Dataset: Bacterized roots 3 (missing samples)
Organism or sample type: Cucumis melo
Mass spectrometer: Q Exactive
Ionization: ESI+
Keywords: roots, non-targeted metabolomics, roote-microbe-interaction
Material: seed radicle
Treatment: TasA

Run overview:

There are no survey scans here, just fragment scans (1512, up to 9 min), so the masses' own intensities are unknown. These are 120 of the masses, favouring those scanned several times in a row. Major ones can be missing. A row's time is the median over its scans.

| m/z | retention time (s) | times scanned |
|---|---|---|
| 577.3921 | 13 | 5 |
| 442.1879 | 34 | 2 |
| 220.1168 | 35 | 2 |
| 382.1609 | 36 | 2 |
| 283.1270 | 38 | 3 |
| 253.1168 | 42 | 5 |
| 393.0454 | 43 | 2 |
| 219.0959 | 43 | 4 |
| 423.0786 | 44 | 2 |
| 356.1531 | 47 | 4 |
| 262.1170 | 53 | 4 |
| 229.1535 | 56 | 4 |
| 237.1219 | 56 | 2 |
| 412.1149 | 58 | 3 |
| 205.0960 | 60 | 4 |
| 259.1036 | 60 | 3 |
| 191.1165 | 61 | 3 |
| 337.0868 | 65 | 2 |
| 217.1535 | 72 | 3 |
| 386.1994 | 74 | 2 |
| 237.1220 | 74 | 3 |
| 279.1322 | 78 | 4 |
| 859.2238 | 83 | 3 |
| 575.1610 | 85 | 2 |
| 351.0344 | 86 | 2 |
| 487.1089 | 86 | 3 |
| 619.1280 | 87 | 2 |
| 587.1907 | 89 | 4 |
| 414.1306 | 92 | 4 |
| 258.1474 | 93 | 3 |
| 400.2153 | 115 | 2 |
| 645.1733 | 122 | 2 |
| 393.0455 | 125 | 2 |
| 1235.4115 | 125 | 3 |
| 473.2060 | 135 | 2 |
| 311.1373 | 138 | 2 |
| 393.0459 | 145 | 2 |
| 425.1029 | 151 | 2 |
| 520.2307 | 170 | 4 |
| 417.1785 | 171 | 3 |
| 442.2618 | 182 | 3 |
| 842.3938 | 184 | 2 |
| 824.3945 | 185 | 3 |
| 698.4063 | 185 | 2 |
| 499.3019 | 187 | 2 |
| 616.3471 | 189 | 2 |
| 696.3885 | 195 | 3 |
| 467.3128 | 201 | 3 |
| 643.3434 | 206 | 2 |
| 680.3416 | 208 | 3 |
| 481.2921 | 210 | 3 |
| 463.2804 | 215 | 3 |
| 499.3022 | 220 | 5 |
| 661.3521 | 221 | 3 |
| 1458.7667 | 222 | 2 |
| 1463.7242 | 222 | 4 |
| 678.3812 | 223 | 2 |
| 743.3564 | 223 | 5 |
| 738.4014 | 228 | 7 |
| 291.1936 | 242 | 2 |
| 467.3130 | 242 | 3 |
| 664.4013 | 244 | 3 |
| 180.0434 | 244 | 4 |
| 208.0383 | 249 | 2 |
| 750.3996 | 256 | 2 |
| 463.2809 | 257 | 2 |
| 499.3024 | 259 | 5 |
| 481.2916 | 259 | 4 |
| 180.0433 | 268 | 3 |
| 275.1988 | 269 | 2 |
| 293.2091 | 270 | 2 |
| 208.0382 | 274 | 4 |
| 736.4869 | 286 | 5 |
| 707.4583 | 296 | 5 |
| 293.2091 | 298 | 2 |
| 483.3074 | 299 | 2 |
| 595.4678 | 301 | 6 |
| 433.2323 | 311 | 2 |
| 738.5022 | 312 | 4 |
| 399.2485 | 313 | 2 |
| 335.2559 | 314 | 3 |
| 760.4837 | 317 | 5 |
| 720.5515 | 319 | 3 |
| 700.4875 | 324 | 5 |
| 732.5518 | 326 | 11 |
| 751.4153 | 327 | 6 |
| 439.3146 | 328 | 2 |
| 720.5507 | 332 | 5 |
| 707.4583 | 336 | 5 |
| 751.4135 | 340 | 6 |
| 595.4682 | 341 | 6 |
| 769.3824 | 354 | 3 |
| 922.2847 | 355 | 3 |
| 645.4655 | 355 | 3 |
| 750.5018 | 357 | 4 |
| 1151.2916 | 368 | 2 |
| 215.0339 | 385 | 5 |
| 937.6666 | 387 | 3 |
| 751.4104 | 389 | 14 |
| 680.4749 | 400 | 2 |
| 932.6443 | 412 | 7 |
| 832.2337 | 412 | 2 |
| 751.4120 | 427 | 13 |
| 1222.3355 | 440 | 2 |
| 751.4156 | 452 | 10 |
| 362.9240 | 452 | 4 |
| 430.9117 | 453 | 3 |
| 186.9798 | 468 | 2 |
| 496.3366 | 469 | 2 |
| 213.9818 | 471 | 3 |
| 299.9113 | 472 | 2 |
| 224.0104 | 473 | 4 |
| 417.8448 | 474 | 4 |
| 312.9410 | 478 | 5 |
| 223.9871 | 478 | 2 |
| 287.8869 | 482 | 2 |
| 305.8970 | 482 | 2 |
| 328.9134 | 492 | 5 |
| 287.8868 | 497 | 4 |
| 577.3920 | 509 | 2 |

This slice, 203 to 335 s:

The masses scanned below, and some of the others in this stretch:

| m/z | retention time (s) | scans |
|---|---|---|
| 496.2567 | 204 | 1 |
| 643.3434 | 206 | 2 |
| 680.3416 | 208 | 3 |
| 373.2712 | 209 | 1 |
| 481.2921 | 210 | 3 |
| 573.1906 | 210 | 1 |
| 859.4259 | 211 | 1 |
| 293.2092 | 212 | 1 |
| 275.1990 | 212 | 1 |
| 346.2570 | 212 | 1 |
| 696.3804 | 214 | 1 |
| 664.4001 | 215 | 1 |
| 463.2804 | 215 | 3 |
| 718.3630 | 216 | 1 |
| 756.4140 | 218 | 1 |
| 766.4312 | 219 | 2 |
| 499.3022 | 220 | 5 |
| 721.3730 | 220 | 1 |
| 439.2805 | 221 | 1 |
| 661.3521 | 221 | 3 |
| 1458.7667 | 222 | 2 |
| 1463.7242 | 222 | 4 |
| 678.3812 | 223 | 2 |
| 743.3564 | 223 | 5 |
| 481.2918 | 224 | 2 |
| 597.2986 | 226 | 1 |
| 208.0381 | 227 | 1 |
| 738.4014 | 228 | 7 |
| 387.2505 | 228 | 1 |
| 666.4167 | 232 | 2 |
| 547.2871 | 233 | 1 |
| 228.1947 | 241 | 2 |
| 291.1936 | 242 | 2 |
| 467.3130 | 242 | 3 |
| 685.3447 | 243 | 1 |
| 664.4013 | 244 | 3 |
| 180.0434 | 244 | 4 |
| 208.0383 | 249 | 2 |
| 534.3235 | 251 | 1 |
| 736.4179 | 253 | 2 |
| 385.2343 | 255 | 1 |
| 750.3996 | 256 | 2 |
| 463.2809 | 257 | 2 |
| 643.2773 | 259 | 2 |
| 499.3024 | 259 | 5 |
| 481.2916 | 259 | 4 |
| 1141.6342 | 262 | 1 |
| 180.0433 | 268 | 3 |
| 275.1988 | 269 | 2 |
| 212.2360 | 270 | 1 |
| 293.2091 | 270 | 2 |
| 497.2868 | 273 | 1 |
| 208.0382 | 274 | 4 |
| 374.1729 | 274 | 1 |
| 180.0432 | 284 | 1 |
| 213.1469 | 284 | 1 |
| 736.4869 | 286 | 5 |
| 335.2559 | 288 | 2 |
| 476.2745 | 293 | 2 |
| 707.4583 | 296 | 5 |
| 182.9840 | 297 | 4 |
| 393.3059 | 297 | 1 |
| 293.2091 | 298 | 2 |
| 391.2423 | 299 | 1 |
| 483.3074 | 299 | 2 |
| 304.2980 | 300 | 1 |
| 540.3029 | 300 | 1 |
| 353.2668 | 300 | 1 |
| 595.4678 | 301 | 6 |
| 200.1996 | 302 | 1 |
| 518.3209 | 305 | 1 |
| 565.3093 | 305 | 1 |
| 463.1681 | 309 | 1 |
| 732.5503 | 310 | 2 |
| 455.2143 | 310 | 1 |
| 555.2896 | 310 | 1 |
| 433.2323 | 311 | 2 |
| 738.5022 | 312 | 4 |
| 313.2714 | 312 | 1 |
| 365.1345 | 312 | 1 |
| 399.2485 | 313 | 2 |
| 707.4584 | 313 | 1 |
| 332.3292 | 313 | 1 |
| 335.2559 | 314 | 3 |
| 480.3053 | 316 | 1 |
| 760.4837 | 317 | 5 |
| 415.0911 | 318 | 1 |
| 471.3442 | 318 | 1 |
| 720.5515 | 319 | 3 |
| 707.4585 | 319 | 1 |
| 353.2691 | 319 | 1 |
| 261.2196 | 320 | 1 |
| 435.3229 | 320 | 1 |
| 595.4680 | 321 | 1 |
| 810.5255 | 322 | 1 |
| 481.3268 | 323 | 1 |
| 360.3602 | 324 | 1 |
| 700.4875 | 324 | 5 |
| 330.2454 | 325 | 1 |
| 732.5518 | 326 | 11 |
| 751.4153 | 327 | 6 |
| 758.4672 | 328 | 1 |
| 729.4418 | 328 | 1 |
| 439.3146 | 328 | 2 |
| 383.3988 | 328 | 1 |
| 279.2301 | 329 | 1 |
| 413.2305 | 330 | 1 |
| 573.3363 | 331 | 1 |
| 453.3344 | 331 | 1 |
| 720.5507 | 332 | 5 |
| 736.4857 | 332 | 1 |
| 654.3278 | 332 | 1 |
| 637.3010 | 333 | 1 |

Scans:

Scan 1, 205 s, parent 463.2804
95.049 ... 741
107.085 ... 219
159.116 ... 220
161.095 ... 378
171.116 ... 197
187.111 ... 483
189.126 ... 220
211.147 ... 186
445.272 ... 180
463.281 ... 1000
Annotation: Ion formula probably C30H39O4+.
Assigned peaks:
- 95.049 = C6H7O+
- 107.085 = C8H11+
- 159.116 = C12H15+
- 161.095 = C11H13O+
- 171.116 = C13H15+
- 187.111 = C13H15O+
- 189.126 = C13H17O+
- 211.147 = C16H19+
- 445.272 = C30H37O3+ (H2O lost)
- 463.281 = precursor

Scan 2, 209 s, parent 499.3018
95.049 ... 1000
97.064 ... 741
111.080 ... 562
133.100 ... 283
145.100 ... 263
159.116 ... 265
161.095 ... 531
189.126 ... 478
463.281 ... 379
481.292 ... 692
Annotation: The ion is C30H43O6+. Likely class: Steroids and steroid derivatives.
Assigned peaks:
- 95.049 = C6H7O+
- 97.064 = C6H9O+
- 111.080 = C7H11O+
- 133.100 = C10H13+
- 145.100 = C11H13+
- 159.116 = C12H15+
- 161.095 = C11H13O+
- 189.126 = C13H17O+
- 463.281 = C30H39O4+ (2 H2O lost)
- 481.292 = C30H41O5+ (H2O lost)

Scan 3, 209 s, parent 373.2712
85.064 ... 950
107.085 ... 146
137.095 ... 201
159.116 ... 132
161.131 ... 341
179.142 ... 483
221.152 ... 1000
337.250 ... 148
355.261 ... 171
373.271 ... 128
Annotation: The ion is C24H37O3+. Likely class: Steroids and steroid derivatives.
Assigned peaks:
- 85.064 = C5H9O+
- 107.085 = C8H11+
- 137.095 = C9H13O+
- 159.116 = C12H15+
- 161.131 = C12H17+
- 179.142 = C12H19O+
- 221.152 = C14H21O2+
- 337.250 = C24H33O+ (2 H2O lost)
- 355.261 = C24H35O2+ (H2O lost)
- 373.271 = precursor

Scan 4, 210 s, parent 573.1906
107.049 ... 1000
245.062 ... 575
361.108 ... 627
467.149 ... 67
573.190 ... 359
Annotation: Ion C27H34NaO12+, likely [M+Na]+ of C27H34O12; structure open.
Assigned peaks:
- 107.049 = C7H7O+
- 245.062 = C8H14NaO7+
- 361.108 = C13H22NaO10+
- 467.149 = C20H28NaO11+
- 573.190 = precursor

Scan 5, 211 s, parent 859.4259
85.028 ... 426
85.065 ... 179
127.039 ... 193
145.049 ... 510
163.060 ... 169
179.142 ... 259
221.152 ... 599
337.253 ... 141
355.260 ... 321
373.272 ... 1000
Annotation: Ion C42H67O18+, likely [M+H]+ of C42H66O18; structure open. Likely class: Steroids and steroid derivatives.
Assigned peaks:
- 85.028 = C4H5O2+
- 85.065 = C5H9O+
- 127.039 = C6H7O3+
- 145.049 = C6H9O4+
- 163.060 = C6H11O5+
- 179.142 = C12H19O+
- 221.152 = C14H21O2+
- 355.260 = C24H35O2+
- 373.272 = C24H37O3+

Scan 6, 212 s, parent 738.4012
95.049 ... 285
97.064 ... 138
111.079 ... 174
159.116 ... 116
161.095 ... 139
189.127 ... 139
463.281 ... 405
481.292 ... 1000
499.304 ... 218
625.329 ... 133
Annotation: Level 3: C38H56O13 | [M+NH4]+ | Cucurbitacin B 2-O-beta-D-glucoside or isomer | C12CC=C3C(CC(OC4OC(CO)C(O)C(O)C4O)C(=O)C3(C)C)C1(C)C(=O)CC1(C)C(C(C)(O)C(=O)C=CC(C)(C)OC(C)=O)C(O)CC21C. Belongs to Lipids and lipid-like molecules > Steroids and steroid derivatives.
Assigned peaks:
- 95.049 = C6H7O+
- 97.064 = C6H9O+
- 111.079 = C7H11O+
- 159.116 = C12H15+
- 161.095 = C11H13O+
- 189.127 = C13H17O+
- 481.292 = C30H41O5+

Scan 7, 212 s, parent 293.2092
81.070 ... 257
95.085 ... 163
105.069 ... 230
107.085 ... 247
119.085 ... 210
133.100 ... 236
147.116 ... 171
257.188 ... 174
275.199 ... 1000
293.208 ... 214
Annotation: The ion is C18H29O3+. Likely class: Fatty Acyls.
Assigned peaks:
- 81.070 = C6H9+
- 95.085 = C7H11+
- 105.069 = C8H9+
- 107.085 = C8H11+
- 119.085 = C9H11+
- 133.100 = C10H13+
- 147.116 = C11H15+
- 257.188 = C18H25O+ (2 H2O lost)
- 275.199 = C18H27O2+ (H2O lost)
- 293.208 = precursor

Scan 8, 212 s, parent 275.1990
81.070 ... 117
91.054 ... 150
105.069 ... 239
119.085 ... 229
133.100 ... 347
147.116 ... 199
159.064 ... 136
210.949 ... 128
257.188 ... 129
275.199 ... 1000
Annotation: The ion is C18H27O2+. Likely class: Fatty Acyls.
Assigned peaks:
- 81.070 = C6H9+
- 91.054 = C7H7+
- 105.069 = C8H9+
- 119.085 = C9H11+
- 133.100 = C10H13+
- 147.116 = C11H15+
- 257.188 = C18H25O+ (H2O lost)
- 275.199 = precursor

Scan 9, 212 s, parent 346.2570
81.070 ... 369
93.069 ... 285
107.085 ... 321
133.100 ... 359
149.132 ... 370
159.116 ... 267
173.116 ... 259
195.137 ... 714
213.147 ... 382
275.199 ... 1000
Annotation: Ion C18H36NO5+, likely [M+NH4]+ of C18H32O5; structure open. Likely class: Fatty Acyls.
Assigned peaks:
- 81.070 = C6H9+
- 93.069 = C7H9+
- 107.085 = C8H11+
- 133.100 = C10H13+
- 149.132 = C11H17+
- 159.116 = C12H15+
- 173.116 = C9H17O3+
- 213.147 = C12H21O3+
- 275.199 = C18H27O2+

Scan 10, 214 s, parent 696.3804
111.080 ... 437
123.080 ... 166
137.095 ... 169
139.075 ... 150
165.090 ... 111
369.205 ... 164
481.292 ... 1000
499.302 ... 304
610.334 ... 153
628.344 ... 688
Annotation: By mass alone: 165.090 C10H13O2+, 139.075 C8H11O2+, 137.095 C9H13O+, 123.080 C8H11O+, 111.080 C7H11O+. Formula candidates: C38H54N3O9+ 0.14. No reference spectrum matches.

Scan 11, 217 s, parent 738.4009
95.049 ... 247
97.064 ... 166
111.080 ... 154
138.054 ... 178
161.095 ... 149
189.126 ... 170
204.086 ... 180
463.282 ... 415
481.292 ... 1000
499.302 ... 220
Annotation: Formula C38H56O13, ion [M+NH4]+. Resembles Cucurbitacin B 2-O-beta-D-glucoside (CC(=O)OC(C)(C)C=CC(=O)C(C)(O)C1C(O)CC2(C)C3CC=C4C(CC(OC5OC(CO)C(O)C(O)C5O)C(=O)C4(C)C)C3(C)C(=O)CC12C) but not peak for peak; possibly an isomer. Belongs to Lipids and lipid-like molecules > Steroids and steroid derivatives.
Assigned peaks:
- 95.049 = C6H7O+
- 97.064 = C6H9O+
- 111.080 = C7H11O+
- 161.095 = C11H13O+
- 189.126 = C13H17O+
- 481.292 = C30H41O5+

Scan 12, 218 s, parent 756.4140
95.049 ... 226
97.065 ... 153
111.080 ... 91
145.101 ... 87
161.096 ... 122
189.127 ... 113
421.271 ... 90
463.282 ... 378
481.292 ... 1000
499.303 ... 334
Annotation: Ion C38H62NO14+, likely [M+NH4]+ of C38H58O14; structure open.

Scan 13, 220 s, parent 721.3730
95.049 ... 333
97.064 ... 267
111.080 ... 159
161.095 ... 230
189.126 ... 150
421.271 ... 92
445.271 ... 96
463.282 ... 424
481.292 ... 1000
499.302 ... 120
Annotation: C38H56O13, seen as [M+H]+. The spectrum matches Cucurbitacin B 2-O-beta-D-glucoside, CC(=O)OC(C)(C)C=CC(=O)C(C)(O)C1C(O)CC2(C)C3CC=C4C(CC(OC5OC(CO)C(O)C(O)C5O)C(=O)C4(C)C)C3(C)C(=O)CC12C (MSI level 2). Regioisomers cannot be ruled out by MS2. Belongs to Steroids and steroid derivatives.
Assigned peaks:
- 95.049 = C6H7O+
- 97.064 = C6H9O+
- 111.080 = C7H11O+
- 161.095 = C11H13O+
- 189.126 = C13H17O+
- 421.271 = C28H37O3+
- 463.282 = C30H39O4+
- 481.292 = C30H41O5+
- 499.302 = C30H43O6+

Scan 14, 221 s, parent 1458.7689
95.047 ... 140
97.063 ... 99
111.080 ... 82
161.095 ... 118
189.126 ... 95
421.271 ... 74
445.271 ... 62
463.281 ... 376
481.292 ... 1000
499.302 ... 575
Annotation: Comes out with scan 13, and the two masses fit one molecule, C38H56O13, as [M+H]+ there and [2M+NH4]+ here. Tentatively Cucurbitacin B 2-O-beta-D-glucoside, CC(=O)OC(C)(C)C=CC(=O)C(C)(O)C1C(O)CC2(C)C3CC=C4C(CC(OC5OC(CO)C(O)C(O)C5O)C(=O)C4(C)C)C3(C)C(=O)CC12C or a related isomer (C38H56O13, [2M+NH4]+). Likely class: Steroids and steroid derivatives. Another ion of the same compound would help confirm this.
Assigned peaks:
- 111.080 = C7H11O+
- 161.095 = C11H13O+
- 189.126 = C13H17O+
- 421.271 = C28H37O3+
- 445.271 = C30H37O3+
- 463.281 = C30H39O4+
- 481.292 = C30H41O5+
- 499.302 = C30H43O6+

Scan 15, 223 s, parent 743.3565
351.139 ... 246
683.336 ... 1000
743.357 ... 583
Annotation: Comes out with scan 13, and the two masses fit one molecule, C38H56O13, as [M+H]+ there and [M+Na]+ here. Likely Cucurbitacin B 2-O-beta-D-glucoside, CC(=O)OC(C)(C)C=CC(=O)C(C)(O)C1C(O)CC2(C)C3CC=C4C(CC(OC5OC(CO)C(O)C(O)C5O)C(=O)C4(C)C)C3(C)C(=O)CC12C or a close isomer (C38H56O13, [M+Na]+). Likely class: Steroids and steroid derivatives.
Assigned peaks:
- 351.139 = C16H24NaO7+
- 683.336 = C36H52NaO11+ (C2H4O2 lost)
- 743.357 = precursor
Chance of each structure for C38H56O13 [M+Na]+:
- Cucurbitacin B 2-O-beta-D-glucoside, CC(=O)OC(C)(C)C=CC(=O)C(C)(O)C1C(O)CC2(C)C3CC=C4C(CC(OC5OC(CO)C(O)C(O)C5O)C(=O)C4(C)C)C3(C)C(=O)CC12C, p=0.49
- CC(=O)OC(C)(C)C=CC(=O)C(C)(O)C1C(OC2OC(CO)C(O)C(O)C2O)CC2(C)C3CC=C4C(CC(O)C(=O)C4(C)C)C3(C)C(=O)CC12C, p=0.05
- CC(=O)OC(C)(C)C=CC(=O)C(C)(O)C1C(O)CC2(C)C3CC=C4C(CC5OC6OC(CO)C(O)C(O)C6OC5(O)C4(C)C)C3(C)C(=O)CC12C, p=0.05
- other, p=0.41

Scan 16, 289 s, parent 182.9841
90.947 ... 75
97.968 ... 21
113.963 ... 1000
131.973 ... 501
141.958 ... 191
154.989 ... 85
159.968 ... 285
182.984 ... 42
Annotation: Likely inorganic or metal-containing ion.

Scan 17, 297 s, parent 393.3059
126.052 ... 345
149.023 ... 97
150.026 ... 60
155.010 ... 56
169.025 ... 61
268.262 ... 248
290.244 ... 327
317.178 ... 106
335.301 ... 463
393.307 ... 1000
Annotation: Likely Myristamidopropyl betaine, CCCCCCCCCCCCCC(=O)NCCC[N+](C)(C)CC(=O)[O-] or a close isomer (C21H42N2O3, [M+Na]+). Likely class: Carboxylic acids and derivatives.
Assigned peaks:
- 126.052 = C4H9NNaO2+
- 268.262 = C17H34NO+
- 290.244 = C17H33NNaO+
- 335.301 = C19H40N2NaO+ (C2H2O2 lost)
- 393.307 = precursor

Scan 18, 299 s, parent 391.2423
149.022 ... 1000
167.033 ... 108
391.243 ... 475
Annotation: Ion formula probably C21H36NaO5+.
Assigned peaks:
- 149.022 = C8H5O3+
- 167.033 = C8H7O4+
- 391.243 = precursor
Chance of each structure for C21H36O5 [M+Na]+:
- CCCCCCCc1ccc(OCCOCCOCCOCCO)cc1 (in silico), p=0.13
- other, p=0.87

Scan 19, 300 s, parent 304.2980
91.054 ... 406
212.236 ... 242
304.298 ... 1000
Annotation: Benzododecinium, CCCCCCCCCCCC[N+](C)(C)Cc1ccccc1 or a close isomer (C21H38N, [M]+). Likely class: Benzene and substituted derivatives.
Assigned peaks:
- 91.054 = C7H7+
- 212.236 = C14H30N+ (C7H8 lost)
- 304.298 = precursor

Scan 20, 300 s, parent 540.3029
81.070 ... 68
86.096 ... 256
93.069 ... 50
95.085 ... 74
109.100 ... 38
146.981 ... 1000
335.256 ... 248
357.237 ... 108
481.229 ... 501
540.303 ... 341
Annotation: Tentatively the lipid LPC 18:3 (C26H48NO7P, [M+Na]+).
Assigned peaks:
- 81.070 = C6H9+
- 86.096 = C5H12N+
- 93.069 = C7H9+
- 95.085 = C7H11+
- 146.981 = C2H5NaO4P+
- 335.256 = C21H35O3+
- 481.229 = C23H39NaO7P+ (C3H9N lost)
- 540.303 = precursor

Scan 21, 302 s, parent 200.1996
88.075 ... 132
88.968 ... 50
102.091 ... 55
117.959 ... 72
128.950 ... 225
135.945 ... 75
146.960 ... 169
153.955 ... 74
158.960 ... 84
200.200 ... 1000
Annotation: Ion C12H26NO+, likely [M+H]+ of C12H25NO; structure open.

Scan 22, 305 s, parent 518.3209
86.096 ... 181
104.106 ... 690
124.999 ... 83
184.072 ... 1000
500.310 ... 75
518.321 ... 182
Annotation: Elutes with scan 20, and the two masses fit one molecule, C26H48NO7P, as [M+Na]+ there and [M+H]+ here. lysophosphatidylcholine; LPC 18:3; C26H48NO7P; [M+H]+.
Assigned peaks:
- 86.096 = C5H12N+
- 104.106 = C5H14NO+
- 124.999 = C2H6O4P+
- 184.072 = C5H15NO4P+
- 500.310 = C26H47NO6P+ (H2O lost)
- 518.321 = precursor

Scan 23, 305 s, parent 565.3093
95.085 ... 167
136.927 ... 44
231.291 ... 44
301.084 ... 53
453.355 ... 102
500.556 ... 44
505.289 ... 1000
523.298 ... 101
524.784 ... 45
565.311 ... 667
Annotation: Ion formula probably C32H46NaO7+.
Assigned peaks:
- 95.085 = C7H11+
- 301.084 = C20H13O3+
- 505.289 = C30H42NaO5+ (C2H4O2 lost)
- 523.298 = C30H44NaO6+ (C2H2O lost)
- 565.311 = precursor

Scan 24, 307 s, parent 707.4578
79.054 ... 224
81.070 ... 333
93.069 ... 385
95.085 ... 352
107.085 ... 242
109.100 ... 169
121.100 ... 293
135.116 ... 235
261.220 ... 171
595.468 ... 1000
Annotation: Ion formula probably C38H69NaO8P+. Likely class: Glycerophospholipids. Another ion of the same compound would help confirm this.
Assigned peaks:
- 79.054 = C6H7+
- 81.070 = C6H9+
- 93.069 = C7H9+
- 95.085 = C7H11+
- 107.085 = C8H11+
- 109.100 = C8H13+
- 121.100 = C9H13+
- 135.116 = C10H15+
- 261.220 = C18H29O+

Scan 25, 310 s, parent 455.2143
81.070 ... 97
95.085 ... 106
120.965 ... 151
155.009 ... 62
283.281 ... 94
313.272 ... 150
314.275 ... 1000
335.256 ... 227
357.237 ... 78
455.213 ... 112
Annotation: The ion is C21H37NaO7P+. Another ion of the same compound would help confirm this. Much of the strong signal is not assigned to this ion.

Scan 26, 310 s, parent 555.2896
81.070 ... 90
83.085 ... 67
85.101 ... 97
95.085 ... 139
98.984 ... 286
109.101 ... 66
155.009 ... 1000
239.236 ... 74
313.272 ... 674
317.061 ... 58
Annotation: Probably LPI 16:0, C25H49O12P, as [M+H-H2O]+.
Assigned peaks:
- 81.070 = C6H9+
- 83.085 = C6H11+
- 85.101 = C6H13+
- 95.085 = C7H11+
- 98.984 = H4O4P+
- 109.101 = C8H13+
- 155.009 = C3H8O5P+
- 239.236 = C16H31O+
- 313.272 = C19H37O3+
- 317.061 = C9H18O10P+

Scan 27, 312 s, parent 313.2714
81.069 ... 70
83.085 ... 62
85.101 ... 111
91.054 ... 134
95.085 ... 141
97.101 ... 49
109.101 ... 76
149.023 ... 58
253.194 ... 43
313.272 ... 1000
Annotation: Probably MG 16:0, C19H38O4, as [M+H-H2O]+.
Assigned peaks:
- 81.069 = C6H9+
- 83.085 = C6H11+
- 85.101 = C6H13+
- 91.054 = C7H7+
- 95.085 = C7H11+
- 97.101 = C7H13+
- 109.101 = C8H13+
- 313.272 = precursor

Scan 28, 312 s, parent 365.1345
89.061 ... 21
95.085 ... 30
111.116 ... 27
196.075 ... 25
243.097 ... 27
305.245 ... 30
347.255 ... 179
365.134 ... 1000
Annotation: By mass alone: 111.116 C8H15+, 95.085 C7H11+. No formula scored well. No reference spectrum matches.

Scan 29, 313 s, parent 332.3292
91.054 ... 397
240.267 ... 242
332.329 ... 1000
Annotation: Benzyl-dimethyl-tetradecylammonium, CCCCCCCCCCCCCC[N+](C)(C)Cc1ccccc1 or a close isomer (C23H42N, [M]+). Likely class: Benzene and substituted derivatives.
Assigned peaks:
- 91.054 = C7H7+
- 240.267 = C16H34N+ (C7H8 lost)
- 332.329 = precursor

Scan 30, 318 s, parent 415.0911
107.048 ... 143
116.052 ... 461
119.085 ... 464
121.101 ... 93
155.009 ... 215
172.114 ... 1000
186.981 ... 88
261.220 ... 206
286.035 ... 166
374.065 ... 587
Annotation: By mass alone: 121.101 C9H13+, 119.085 C9H11+, 107.048 C7H7O+. Formula candidates: C18H20N2NaO6S+ 0.22. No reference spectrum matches.

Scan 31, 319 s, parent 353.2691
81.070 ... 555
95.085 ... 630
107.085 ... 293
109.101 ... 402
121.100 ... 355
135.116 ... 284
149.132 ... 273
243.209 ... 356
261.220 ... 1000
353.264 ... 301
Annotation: By mass alone: 149.132 C11H17+, 135.116 C10H15+, 121.100 C9H13+, 109.101 C8H13+, 107.085 C8H11+, 95.085 C7H11+, 81.070 C6H9+. No formula scored well. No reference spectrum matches.

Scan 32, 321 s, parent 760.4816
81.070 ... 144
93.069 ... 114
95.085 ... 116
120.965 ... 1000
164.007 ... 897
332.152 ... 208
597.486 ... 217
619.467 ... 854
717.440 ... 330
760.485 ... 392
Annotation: Ion formula probably C41H72NNaO8P+. Likely class: Glycerophospholipids.
Assigned peaks:
- 81.070 = C6H9+
- 93.069 = C7H9+
- 95.085 = C7H11+
- 164.007 = C2H8NNaO4P+
- 717.440 = C39H67NaO8P+ (C2H5N lost)
- 760.485 = precursor

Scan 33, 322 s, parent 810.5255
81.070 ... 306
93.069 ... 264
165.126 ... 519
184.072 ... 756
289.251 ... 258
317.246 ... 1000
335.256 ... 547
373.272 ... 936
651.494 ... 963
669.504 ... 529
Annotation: Ion formula probably C44H77NO10P+. A better scan would help confirm this.
Assigned peaks:
- 81.070 = C6H9+
- 93.069 = C7H9+
- 165.126 = C11H17O+
- 184.072 = C5H15NO4P+
- 289.251 = C20H33O+
- 317.246 = C21H33O2+
- 335.256 = C21H35O3+
- 373.272 = C24H37O3+
- 669.504 = C42H69O6+

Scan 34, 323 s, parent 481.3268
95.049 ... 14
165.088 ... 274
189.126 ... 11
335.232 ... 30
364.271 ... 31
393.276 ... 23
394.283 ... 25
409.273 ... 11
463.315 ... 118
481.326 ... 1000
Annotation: Mass differences fit H2O to 463.315. By mass alone: 95.049 C6H7O+. Formula candidates: C29H46NaO4+ 0.12. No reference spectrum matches.

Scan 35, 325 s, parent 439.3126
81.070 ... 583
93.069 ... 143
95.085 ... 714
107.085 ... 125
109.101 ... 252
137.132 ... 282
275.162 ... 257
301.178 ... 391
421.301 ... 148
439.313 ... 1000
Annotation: By mass alone: 137.132 C10H17+, 109.101 C8H13+, 107.085 C8H11+, 95.085 C7H11+, 93.069 C7H9+, 81.070 C6H9+. Formula candidates: C24H43N2O5+ 0.44. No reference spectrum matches.

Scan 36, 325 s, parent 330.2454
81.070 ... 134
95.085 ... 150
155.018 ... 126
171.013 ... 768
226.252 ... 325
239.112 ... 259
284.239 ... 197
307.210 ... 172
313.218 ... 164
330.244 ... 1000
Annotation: Ion formula probably C18H36NO2S+. A better scan would help confirm this.

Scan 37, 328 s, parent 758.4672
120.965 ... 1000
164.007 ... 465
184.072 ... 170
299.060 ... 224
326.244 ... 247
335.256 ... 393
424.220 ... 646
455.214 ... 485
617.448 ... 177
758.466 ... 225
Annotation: Ion formula probably C41H70NNaO8P+. Likely class: Glycerophospholipids.
Assigned peaks:
- 164.007 = C2H8NNaO4P+
- 335.256 = C21H35O3+
- 424.220 = C20H36NNaO5P+
- 455.214 = C21H37NaO7P+
- 758.466 = precursor

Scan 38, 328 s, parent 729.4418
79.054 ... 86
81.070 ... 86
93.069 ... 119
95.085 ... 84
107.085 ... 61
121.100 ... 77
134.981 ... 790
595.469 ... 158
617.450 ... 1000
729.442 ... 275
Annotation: Ion formula probably C40H67NaO8P+. Likely class: Glycerophospholipids. A better scan would help confirm this.
Assigned peaks:
- 79.054 = C6H7+
- 81.070 = C6H9+
- 93.069 = C7H9+
- 95.085 = C7H11+
- 107.085 = C8H11+
- 121.100 = C9H13+
- 134.981 = CH5NaO4P+
- 595.469 = C39H63O4+
- 729.442 = precursor

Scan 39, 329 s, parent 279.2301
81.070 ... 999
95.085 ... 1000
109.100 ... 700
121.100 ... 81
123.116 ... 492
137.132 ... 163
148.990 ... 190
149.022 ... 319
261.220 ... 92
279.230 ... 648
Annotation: Probably FA 18:3, C18H30O2, as [M+H]+.
Assigned peaks:
- 81.070 = C6H9+
- 95.085 = C7H11+
- 109.100 = C8H13+
- 121.100 = C9H13+
- 123.116 = C9H15+
- 137.132 = C10H17+
- 261.220 = C18H29O+ (H2O lost)
- 279.230 = precursor

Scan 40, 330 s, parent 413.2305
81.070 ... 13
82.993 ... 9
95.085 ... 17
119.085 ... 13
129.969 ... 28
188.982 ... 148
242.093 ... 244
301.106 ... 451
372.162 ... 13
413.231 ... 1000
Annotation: Ion C20H38NaO5S+, likely [M+Na]+ of C20H38O5S; structure open.
Assigned peaks:
- 188.982 = C4H6NaO5S+
- 301.106 = C12H22NaO5S+
- 413.231 = precursor
Chance of each structure for C20H38O5S [M+Na]+:
- CCCCC(CC)COC(=O)CS(=O)CC(=O)OCC(CC)CCCC (in silico), p=0.11
- other, p=0.89

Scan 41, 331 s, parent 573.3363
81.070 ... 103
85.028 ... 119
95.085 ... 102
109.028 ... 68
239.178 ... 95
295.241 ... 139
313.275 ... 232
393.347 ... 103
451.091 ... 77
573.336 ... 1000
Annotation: By mass alone: 95.085 C7H11+, 85.028 C4H5O2+, 81.070 C6H9+. No formula scored well. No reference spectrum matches.

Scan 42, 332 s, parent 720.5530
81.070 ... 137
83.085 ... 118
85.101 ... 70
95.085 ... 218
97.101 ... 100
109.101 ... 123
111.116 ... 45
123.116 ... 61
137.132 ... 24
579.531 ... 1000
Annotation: By mass alone: 123.116 C9H15+, 109.101 C8H13+, 97.101 C7H13+, 95.085 C7H11+, 85.101 C6H13+, 83.085 C6H11+, 81.070 C6H9+. Formula candidates: C46H74NO5+ 0.24. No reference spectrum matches.

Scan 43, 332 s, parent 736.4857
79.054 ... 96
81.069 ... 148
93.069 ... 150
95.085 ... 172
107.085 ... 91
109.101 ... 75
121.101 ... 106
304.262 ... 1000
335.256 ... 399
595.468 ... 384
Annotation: Fragments are those of a phosphatidylethanolamine. Mass fits PE 36:6, C41H70NO8P, as [M+H]+. Sum composition; the individual chains are not resolved.
Assigned peaks:
- 79.054 = C6H7+
- 81.069 = C6H9+
- 93.069 = C7H9+
- 95.085 = C7H11+
- 107.085 = C8H11+
- 109.101 = C8H13+
- 121.101 = C9H13+
- 304.262 = C20H34NO+
- 335.256 = C21H35O3+
- 595.468 = C39H63O4+

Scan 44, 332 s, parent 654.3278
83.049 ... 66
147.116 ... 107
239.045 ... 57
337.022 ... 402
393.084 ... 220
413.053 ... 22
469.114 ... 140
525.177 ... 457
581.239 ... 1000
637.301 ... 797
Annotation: Tentatively CC(C)(C)c1ccc(OP2(=O)OCC3(CO2)COP(=O)(Oc2ccc(C(C)(C)C)cc2C(C)(C)C)OC3)c(C(C)(C)C)c1 (C33H50O8P2, [M+NH4]+). Likely class: Organic phosphoric acids and derivatives.
Assigned peaks:
- 83.049 = C5H7O+
- 147.116 = C11H15+
- 239.045 = C11H12O4P+
- 337.022 = C11H15O8P2+
- 393.084 = C15H23O8P2+
- 469.114 = C21H27O8P2+
- 525.177 = C25H35O8P2+
- 581.239 = C29H43O8P2+ (C4H11N lost)
- 637.301 = C33H51O8P2+ (NH3 lost)
Chance of each structure for C33H50O8P2 [M+NH4]+:
- CC(C)(C)c1ccc(OP2(=O)OCC3(CO2)COP(=O)(Oc2ccc(C(C)(C)C)cc2C(C)(C)C)OC3)c(C(C)(C)C)c1, p=0.66
- other, p=0.34

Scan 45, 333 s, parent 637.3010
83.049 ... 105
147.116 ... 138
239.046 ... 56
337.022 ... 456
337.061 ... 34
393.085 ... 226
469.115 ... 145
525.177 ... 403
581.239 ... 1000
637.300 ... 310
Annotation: Elutes with scan 44, and the two masses fit one molecule, C33H50O8P2, as [M+NH4]+ there and [M+H]+ here. Tentatively CC(C)(C)c1ccc(OP2(=O)OCC3(CO2)COP(=O)(Oc2ccc(C(C)(C)C)cc2C(C)(C)C)OC3)c(C(C)(C)C)c1 (C33H50O8P2, [M+H]+). Likely class: Organic phosphoric acids and derivatives.
Assigned peaks:
- 83.049 = C5H7O+
- 147.116 = C11H15+
- 239.046 = C11H12O4P+
- 337.022 = C11H15O8P2+
- 393.085 = C15H23O8P2+
- 469.115 = C21H27O8P2+
- 525.177 = C25H35O8P2+
- 581.239 = C29H43O8P2+ (C4H8 lost)
- 637.300 = precursor
Chance of each structure for C33H50O8P2 [M+H]+:
- CC(C)(C)c1ccc(OP2(=O)OCC3(CO2)COP(=O)(Oc2ccc(C(C)(C)C)cc2C(C)(C)C)OC3)c(C(C)(C)C)c1, p=0.65
- other, p=0.35

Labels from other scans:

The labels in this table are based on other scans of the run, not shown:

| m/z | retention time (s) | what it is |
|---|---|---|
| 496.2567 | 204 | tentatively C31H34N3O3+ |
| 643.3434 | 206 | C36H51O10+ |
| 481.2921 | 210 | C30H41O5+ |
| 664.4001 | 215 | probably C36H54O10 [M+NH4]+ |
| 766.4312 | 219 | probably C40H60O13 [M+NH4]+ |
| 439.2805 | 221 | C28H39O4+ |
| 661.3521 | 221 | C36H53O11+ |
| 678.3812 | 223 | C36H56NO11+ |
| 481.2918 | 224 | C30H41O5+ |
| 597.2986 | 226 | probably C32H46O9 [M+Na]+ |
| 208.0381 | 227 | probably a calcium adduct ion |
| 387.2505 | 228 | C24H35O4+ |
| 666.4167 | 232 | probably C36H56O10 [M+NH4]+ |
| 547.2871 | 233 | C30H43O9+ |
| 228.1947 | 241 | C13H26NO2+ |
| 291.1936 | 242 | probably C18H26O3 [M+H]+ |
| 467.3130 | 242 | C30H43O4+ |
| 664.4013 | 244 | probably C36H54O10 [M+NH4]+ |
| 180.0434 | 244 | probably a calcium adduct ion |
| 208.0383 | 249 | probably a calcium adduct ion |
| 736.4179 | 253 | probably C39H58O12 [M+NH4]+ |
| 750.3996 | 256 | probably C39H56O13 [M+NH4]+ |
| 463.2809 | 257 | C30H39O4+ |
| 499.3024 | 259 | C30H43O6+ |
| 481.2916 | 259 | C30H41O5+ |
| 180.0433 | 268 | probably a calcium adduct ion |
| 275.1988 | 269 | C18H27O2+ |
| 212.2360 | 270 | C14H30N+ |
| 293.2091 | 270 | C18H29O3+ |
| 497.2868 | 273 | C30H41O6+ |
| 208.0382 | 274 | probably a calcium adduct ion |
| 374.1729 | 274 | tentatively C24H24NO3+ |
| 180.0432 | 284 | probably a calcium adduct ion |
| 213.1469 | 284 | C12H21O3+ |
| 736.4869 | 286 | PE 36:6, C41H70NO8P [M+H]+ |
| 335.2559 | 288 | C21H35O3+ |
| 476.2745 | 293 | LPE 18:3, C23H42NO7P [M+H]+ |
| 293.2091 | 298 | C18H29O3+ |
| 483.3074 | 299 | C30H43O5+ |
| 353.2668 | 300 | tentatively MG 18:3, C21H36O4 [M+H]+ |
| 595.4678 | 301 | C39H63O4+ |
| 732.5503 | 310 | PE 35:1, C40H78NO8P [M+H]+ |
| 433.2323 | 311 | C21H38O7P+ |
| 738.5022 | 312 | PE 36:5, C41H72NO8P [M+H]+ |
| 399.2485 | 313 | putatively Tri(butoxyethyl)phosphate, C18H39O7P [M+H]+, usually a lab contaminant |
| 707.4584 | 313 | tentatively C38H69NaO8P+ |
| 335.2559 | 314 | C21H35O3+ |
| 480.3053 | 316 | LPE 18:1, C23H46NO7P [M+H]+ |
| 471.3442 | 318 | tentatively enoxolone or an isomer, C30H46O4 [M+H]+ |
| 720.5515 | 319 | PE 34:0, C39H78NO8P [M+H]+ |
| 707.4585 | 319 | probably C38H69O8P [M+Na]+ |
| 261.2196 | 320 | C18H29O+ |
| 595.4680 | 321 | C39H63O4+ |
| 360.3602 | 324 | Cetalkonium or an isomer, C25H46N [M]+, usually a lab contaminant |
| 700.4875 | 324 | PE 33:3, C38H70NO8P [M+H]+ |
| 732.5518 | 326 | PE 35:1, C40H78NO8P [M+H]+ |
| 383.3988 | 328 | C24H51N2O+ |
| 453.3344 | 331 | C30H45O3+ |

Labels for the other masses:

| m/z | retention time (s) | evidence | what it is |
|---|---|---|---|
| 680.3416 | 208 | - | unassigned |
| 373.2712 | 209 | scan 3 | C24H37O3+ |
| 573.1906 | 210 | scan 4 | probably C27H34O12 [M+Na]+ |
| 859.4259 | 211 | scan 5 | probably C42H66O18 [M+H]+ |
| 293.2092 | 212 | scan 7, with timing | probably [M+H-2H2O]+ of the molecule that gives 346.2570 (C18H32O5) |
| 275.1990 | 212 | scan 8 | C18H27O2+ |
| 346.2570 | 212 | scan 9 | probably C18H32O5 [M+NH4]+ |
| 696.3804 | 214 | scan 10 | unassigned |
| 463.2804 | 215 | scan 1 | tentatively C30H39O4+ |
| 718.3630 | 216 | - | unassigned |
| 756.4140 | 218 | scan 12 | probably C38H58O14 [M+NH4]+ |
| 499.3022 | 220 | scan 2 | C30H43O6+ |
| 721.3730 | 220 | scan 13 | putatively Cucurbitacin B 2-O-beta-D-glucoside or an isomer, C38H56O13 [M+H]+ |
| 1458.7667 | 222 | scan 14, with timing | probably [2M+NH4]+ of the molecule that gives 721.3730 (putatively Cucurbitacin B 2-O-beta-D-glucoside or an isomer) |
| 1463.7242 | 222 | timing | probably [2M+Na]+ of the molecule that gives 721.3730 (putatively Cucurbitacin B 2-O-beta-D-glucoside or an isomer) |
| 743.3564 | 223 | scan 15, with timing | probably [M+Na]+ of the molecule that gives 721.3730 (putatively Cucurbitacin B 2-O-beta-D-glucoside or an isomer) |
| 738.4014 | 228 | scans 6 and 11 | tentatively Cucurbitacin B 2-O-beta-D-glucoside or an isomer, C38H56O13 [M+NH4]+ |
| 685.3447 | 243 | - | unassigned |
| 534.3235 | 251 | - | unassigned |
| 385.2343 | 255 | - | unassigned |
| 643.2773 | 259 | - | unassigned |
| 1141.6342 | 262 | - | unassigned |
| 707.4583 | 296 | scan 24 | tentatively C38H69NaO8P+ |
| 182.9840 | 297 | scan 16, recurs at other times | probably an inorganic or metal-containing ion (perhaps background, or a peak's tail) |
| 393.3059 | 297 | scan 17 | likely Myristamidopropyl betaine or an isomer, C21H42N2O3 [M+Na]+, usually a lab contaminant |
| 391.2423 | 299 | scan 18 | tentatively C21H36NaO5+ |
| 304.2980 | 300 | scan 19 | Benzododecinium or an isomer, C21H38N [M]+, usually a lab contaminant |
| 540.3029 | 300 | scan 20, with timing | probably [M+Na]+ of the molecule that gives 518.3209 (LPC 18:3) |
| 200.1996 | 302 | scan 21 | probably C12H25NO [M+H]+ |
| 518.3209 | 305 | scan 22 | LPC 18:3, C26H48NO7P [M+H]+ |
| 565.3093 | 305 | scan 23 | tentatively C32H46NaO7+ |
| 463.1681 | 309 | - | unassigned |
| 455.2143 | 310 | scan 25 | probably C21H37NaO7P+ (the spectrum may be mixed) |
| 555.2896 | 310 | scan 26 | likely LPI 16:0, C25H49O12P [M+H-H2O]+ |
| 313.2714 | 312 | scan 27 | likely MG 16:0, C19H38O4 [M+H-H2O]+ |
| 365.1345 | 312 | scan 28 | unassigned |
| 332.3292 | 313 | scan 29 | Benzyl-dimethyl-tetradecylammonium or an isomer, C23H42N [M]+, usually a lab contaminant |
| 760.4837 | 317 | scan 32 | tentatively C41H72NNaO8P+ |
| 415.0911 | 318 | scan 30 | unassigned |
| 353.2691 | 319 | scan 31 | unassigned |
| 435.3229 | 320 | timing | probably [M+H-2H2O]+ of the molecule that gives 471.3442 (tentatively enoxolone or an isomer) |
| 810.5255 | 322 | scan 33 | tentatively C44H77NO10P+ |
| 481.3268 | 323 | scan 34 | unassigned |
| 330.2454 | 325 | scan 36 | tentatively C18H36NO2S+ |
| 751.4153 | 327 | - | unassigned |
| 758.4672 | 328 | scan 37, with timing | probably [M+Na]+ of the molecule that gives 736.4857 (PE 36:6) |
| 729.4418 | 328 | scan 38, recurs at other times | tentatively C40H67NaO8P+ (perhaps background, or a peak's tail) |
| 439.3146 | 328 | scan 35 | unassigned |
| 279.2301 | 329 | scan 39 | likely FA 18:3, C18H30O2 [M+H]+ |
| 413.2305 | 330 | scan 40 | probably C20H38O5S [M+Na]+ |
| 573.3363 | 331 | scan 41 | unassigned |
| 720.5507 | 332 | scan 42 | unassigned |
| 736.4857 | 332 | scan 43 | PE 36:6, C41H70NO8P [M+H]+ |
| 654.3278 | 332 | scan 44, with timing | probably [M+NH4]+ of the molecule that gives 637.3010 (C33H50O8P2), usually a lab contaminant |
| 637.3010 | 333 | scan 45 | tentatively CC(C)(C)c1ccc(OP2(=O)OCC3(CO2)COP(=O)(Oc2ccc(C(C)(C)C)cc2C(C)(C)C)OC3)c(C(C)(C)C)c1, C33H50O8P2 [M+H]+, usually a lab contaminant |

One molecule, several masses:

- At 212 s, 2 masses probably come from one molecule, C18H32O5: 346.2570 [M+NH4]+ and 293.2092 [M+H-2H2O]+.
- At 220 s, 4 masses probably come from one molecule, putatively Cucurbitacin B 2-O-beta-D-glucoside or an isomer (C38H56O13): 721.3730 [M+H]+, 743.3564 [M+Na]+, 1463.7242 [2M+Na]+ and 1458.7667 [2M+NH4]+.
- At 305 s, 2 masses probably come from one molecule, LPC 18:3 (C26H48NO7P): 518.3209 [M+H]+ and 540.3029 [M+Na]+.
- At 318 s, 2 masses probably come from one molecule, tentatively enoxolone or an isomer (C30H46O4): 471.3442 [M+H]+ and 435.3229 [M+H-2H2O]+.
- At 332 s, 2 masses probably come from one molecule, PE 36:6 (C41H70NO8P): 736.4857 [M+H]+ and 758.4672 [M+Na]+.
- At 333 s, 2 masses probably come from one molecule, tentatively CC(C)(C)c1ccc(OP2(=O)OCC3(CO2)COP(=O)(Oc2ccc(C(C)(C)C)cc2C(C)(C)C)OC3)c(C(C)(C)C)c1 (C33H50O8P2), usually a lab contaminant: 637.3010 [M+H]+ and 654.3278 [M+NH4]+.